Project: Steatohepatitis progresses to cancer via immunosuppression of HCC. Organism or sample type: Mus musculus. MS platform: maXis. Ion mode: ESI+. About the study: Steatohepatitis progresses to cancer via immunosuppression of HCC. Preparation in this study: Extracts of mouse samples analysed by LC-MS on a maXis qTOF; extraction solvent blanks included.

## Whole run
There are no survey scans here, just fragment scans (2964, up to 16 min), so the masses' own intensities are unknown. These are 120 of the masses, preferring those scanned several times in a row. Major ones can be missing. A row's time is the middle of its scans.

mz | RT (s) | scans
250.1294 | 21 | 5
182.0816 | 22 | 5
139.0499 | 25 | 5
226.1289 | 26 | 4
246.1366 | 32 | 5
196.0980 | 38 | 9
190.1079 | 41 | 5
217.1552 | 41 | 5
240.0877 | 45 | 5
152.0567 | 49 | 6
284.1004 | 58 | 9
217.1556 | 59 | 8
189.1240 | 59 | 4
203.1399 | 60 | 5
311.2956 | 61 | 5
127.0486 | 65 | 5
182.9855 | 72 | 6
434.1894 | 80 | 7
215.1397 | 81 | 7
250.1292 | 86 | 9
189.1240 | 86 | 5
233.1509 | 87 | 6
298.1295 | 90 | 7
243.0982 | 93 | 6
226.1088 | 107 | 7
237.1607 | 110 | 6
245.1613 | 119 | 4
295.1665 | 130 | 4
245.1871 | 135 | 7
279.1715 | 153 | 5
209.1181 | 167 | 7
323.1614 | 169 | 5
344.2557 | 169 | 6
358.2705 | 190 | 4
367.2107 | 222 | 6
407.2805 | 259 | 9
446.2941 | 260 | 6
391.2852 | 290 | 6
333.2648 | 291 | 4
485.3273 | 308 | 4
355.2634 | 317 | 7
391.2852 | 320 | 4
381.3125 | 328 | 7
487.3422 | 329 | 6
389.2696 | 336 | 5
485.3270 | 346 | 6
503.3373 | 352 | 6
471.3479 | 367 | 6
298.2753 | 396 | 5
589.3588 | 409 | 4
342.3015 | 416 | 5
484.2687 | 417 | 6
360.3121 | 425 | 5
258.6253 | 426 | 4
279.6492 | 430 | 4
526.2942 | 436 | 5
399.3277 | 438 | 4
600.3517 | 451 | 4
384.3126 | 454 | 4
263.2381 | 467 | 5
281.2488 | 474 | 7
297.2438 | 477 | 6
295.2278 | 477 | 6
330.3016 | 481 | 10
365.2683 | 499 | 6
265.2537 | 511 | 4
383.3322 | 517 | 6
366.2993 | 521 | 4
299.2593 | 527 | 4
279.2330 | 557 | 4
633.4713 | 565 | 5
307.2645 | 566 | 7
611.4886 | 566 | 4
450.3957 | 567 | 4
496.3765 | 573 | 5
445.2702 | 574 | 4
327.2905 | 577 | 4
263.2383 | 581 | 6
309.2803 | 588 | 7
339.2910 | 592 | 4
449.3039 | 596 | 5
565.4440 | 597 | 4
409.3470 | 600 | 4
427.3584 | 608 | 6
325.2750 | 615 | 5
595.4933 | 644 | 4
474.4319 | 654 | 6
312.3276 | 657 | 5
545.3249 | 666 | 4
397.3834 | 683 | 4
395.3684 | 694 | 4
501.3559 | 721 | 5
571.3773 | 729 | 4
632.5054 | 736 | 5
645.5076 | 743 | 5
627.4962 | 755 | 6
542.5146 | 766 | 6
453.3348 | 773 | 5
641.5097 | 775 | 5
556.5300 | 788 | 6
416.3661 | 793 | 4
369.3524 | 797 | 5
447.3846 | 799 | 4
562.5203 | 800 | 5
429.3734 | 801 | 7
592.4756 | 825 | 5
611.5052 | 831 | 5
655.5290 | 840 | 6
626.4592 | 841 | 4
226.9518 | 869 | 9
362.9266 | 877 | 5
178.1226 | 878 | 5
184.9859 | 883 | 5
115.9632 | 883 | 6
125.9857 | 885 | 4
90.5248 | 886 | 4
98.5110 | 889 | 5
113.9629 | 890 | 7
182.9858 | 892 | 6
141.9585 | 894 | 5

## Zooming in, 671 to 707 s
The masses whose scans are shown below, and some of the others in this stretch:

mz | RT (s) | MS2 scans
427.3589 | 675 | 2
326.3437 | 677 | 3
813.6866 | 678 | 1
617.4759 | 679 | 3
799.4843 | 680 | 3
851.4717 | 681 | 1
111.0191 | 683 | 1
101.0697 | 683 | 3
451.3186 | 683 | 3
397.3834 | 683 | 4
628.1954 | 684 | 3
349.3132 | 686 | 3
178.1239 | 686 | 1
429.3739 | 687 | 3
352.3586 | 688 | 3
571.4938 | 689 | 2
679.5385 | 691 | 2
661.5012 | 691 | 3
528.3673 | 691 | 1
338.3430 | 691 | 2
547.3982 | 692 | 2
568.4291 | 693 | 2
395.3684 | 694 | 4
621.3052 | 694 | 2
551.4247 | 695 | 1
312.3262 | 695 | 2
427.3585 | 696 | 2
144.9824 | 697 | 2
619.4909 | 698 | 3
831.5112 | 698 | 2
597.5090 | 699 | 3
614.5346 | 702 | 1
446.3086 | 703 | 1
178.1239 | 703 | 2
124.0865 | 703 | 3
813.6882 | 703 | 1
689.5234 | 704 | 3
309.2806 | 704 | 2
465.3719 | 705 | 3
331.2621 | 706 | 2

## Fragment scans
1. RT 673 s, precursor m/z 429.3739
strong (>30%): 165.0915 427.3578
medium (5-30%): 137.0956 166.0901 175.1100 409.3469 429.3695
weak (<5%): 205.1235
Fragments: 165.0915 C10H13O2+, 137.0956 C9H13O+. Composition C29H49O2+; not identified further.

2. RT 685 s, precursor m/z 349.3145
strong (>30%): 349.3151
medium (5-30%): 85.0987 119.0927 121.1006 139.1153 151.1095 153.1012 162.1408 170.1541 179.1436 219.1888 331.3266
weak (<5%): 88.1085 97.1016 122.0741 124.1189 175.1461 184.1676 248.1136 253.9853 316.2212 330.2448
By mass alone: 121.1006 C9H13+, 97.1016 C7H13+.

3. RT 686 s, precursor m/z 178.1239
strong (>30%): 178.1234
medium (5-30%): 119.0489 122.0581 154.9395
Mass differences fit C3H9N to 119.0489. Ion formula probably C11H16NO+. This scan alone may not settle the call.

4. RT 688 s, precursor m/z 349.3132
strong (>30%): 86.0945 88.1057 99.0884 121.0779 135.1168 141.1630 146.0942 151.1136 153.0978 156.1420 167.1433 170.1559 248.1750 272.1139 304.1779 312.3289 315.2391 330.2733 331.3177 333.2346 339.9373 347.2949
By mass alone: 141.1630 C10H21+, 135.1168 C10H15+.

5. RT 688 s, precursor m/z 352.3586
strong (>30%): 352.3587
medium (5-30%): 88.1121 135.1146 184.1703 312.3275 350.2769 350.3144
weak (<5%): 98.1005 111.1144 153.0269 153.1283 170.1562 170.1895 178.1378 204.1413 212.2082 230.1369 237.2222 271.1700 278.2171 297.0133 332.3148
Fragments: 312.3275 C20H42NO+, 88.1121 C5H14N+. Ion formula probably C23H46NO+.

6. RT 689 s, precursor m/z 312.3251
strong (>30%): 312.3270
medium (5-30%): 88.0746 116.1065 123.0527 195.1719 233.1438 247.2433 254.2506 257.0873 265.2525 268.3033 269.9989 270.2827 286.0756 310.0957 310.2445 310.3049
Ion formula probably C20H42NO+. This scan alone may not settle the call.

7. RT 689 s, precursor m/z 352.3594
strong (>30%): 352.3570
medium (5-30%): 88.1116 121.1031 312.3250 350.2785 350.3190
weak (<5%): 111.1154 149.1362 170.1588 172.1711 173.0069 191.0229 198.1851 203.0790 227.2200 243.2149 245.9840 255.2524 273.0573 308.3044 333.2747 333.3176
Ion formula probably C23H46NO+. This scan alone may not settle the call.

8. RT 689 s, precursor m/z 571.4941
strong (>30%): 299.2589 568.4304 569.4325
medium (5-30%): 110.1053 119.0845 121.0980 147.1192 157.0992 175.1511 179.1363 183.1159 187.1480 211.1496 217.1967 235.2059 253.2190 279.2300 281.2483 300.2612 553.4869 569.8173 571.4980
Ion formula probably C34H67O6+. This scan alone may not settle the call.

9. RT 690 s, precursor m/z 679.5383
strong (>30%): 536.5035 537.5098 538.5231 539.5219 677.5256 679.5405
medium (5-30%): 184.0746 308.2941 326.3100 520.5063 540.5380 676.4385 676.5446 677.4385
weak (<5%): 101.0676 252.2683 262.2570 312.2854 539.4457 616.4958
Peaks explained: 539.4457 C29H64O6P+, 536.5035 C34H66NO3+, 520.5063 C34H66NO2+, 308.2941 C20H38NO+, 252.2683 C17H34N+. Composition C36H76N2O7P+; not identified further. Class: Organic phosphoric acids and derivatives.

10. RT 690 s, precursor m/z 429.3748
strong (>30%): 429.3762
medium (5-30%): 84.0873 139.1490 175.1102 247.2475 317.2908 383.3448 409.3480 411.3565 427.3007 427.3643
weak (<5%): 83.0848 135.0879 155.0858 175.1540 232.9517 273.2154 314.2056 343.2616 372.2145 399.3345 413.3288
By mass alone: 155.0858 C12H11+, 83.0848 C6H11+.

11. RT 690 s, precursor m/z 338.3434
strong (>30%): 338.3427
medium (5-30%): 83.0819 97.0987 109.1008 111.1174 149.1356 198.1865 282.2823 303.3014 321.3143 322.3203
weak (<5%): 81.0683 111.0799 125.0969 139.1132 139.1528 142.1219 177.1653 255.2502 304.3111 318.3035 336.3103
A weak lead: FA 22:1 amide, C22H43NO, [M+H]+.

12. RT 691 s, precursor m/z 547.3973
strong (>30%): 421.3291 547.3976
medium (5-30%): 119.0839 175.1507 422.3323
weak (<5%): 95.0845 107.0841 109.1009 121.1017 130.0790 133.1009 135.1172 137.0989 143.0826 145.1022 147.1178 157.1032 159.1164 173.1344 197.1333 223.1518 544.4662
By mass alone: 159.1164 C12H15+, 135.1172 C10H15+, 133.1009 C10H13+, 121.1017 C9H13+, 109.1009 C8H13+.

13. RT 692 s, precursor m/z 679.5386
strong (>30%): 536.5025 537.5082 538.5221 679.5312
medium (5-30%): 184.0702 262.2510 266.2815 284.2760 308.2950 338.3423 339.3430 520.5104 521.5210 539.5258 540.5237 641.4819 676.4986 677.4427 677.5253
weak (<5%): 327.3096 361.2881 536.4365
Assigned ions: 536.5025 C34H66NO3+, 338.3423 C22H44NO+, 308.2950 C20H38NO+. Composition C36H76N2O7P+; not identified further.

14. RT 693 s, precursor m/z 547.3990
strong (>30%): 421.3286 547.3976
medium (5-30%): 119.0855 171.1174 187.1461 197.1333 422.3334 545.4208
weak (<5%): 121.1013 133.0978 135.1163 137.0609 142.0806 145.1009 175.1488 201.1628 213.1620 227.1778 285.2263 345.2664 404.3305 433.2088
Fragments: 421.3286 C24H46NaO4+, 197.1333 C15H17+, 171.1174 C13H15+, 119.0855 C9H11+. Ion formula probably C31H56NaO6+.
Chance of each structure for C31H56O6 [M+Na]+: 0.10 CCCCC(C)C1CCC2C3C(OCCO)CC4CC(OCCO)CCC4(C)C3CC(OCCO)C12C; 0.90 something else

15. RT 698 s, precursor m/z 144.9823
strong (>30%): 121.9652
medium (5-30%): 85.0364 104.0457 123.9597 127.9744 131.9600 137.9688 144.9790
Likely inorganic or metal-containing ion.

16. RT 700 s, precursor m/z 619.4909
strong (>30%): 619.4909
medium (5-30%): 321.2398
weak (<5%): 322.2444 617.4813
Ion formula probably C36H68NaO6+. This scan alone may not settle the call.

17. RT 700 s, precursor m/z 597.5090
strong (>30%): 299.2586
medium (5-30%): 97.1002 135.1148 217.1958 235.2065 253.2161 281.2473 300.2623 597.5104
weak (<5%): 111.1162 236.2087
Fragments: 299.2586 C18H35O3+, 253.2161 C16H29O2+, 235.2065 C16H27O+, 217.1958 C16H25+. Ion formula probably C36H69O6+.

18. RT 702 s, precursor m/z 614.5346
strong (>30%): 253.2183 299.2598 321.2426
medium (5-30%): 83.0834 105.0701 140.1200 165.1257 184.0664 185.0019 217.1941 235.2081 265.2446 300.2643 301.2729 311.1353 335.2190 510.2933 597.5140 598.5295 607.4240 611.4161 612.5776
Ion formula probably C36H72NO6+. This scan alone may not settle the call.

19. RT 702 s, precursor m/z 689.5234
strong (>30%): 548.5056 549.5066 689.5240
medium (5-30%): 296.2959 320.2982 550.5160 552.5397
Assigned product ions: 548.5056 C35H66NO3+, 296.2959 C19H38NO+. Ion formula probably C37H74N2O7P+.

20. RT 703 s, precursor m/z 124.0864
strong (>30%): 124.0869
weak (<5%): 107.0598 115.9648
Mass differences fit NH3 to 107.0598. Ion C6H10N3+, likely [M+H]+ of C6H9N3; structure open.

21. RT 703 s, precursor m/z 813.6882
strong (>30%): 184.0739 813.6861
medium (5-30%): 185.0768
Fragments are those of a sphingomyelin. Mass fits SM 42:2;O2, C47H93N2O6P, as [M+H]+. Only the total of carbons and double bonds is known.

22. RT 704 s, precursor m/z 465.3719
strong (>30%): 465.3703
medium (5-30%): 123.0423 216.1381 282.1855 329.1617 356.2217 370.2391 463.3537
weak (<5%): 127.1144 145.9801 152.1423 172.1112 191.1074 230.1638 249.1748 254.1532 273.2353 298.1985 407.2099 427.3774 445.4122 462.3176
Ion formula probably C30H50NaO2+.

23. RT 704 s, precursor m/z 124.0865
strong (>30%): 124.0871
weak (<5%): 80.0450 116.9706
Composition C6H10N3+; not identified further. This scan alone may not settle the call.

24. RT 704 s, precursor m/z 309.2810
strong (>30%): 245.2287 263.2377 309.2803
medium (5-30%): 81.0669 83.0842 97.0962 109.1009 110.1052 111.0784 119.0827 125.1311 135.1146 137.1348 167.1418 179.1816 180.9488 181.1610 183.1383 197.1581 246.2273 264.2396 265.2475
Mass differences fit C2H6O to 263.2377. Assigned ions: 263.2377 C18H31O+, 183.1383 C11H19O2+, 109.1009 C8H13+. A weak lead: FA 18:2 ethyl ester, C20H36O2, [M+H]+.

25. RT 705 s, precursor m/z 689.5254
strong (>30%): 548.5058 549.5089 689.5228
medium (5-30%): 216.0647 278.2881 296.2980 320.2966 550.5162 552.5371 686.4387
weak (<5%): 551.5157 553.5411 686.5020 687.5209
Mass differences fit C2H8NO4P to 548.5058. Peaks explained: 552.5371 C35H70NO3+, 548.5058 C35H66NO3+, 216.0647 C12H10NO3+. Ion formula probably C37H74N2O7P+.

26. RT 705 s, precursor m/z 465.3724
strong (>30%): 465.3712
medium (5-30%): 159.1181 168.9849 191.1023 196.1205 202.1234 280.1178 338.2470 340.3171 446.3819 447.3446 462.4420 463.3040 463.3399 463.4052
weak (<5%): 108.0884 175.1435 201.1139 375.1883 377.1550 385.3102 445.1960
Unknown.

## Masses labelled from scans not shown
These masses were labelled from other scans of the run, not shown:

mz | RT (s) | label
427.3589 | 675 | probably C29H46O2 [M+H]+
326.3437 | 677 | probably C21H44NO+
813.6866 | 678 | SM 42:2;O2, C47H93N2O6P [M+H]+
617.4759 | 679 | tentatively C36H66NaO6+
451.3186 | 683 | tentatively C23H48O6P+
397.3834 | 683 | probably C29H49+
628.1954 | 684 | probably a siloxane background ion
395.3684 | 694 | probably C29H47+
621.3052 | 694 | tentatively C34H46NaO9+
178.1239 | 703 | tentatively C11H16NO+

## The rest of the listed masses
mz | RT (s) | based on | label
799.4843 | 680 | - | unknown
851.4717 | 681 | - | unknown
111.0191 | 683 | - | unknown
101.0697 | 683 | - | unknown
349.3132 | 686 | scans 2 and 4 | unknown
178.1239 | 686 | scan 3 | tentatively C11H16NO+
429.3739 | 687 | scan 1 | C29H49O2+
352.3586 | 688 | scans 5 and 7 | tentatively C23H46NO+
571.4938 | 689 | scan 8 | tentatively C34H67O6+
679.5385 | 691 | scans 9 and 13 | C36H76N2O7P+
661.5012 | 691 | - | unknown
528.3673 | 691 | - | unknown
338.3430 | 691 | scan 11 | tentatively FA 22:1 amide, C22H43NO [M+H]+, usually a lab contaminant
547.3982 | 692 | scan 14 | tentatively C31H56NaO6+
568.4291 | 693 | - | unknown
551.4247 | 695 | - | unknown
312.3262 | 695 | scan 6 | tentatively C20H42NO+
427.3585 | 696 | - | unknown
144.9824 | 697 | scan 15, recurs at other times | probably an inorganic or metal-containing ion (perhaps background, or a peak's tail)
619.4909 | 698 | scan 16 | tentatively C36H68NaO6+
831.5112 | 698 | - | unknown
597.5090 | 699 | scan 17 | tentatively C36H69O6+
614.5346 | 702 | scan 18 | tentatively C36H72NO6+
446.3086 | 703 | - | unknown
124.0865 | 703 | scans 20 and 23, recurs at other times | probably C6H9N3 [M+H]+ (perhaps background, or a peak's tail)
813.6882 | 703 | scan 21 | SM 42:2;O2, C47H93N2O6P [M+H]+
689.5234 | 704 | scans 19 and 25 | tentatively C37H74N2O7P+
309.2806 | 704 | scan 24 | tentatively FA 18:2 ethyl ester, C20H36O2 [M+H]+
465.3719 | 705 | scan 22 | tentatively C30H50NaO2+
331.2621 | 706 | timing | probably [M+Na]+ of the molecule that gives 309.2806 (tentatively FA 18:2 ethyl ester)

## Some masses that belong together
- At 704 s, 2 masses probably come from one molecule, tentatively FA 18:2 ethyl ester (C20H36O2): 309.2806 [M+H]+ and 331.2621 [M+Na]+.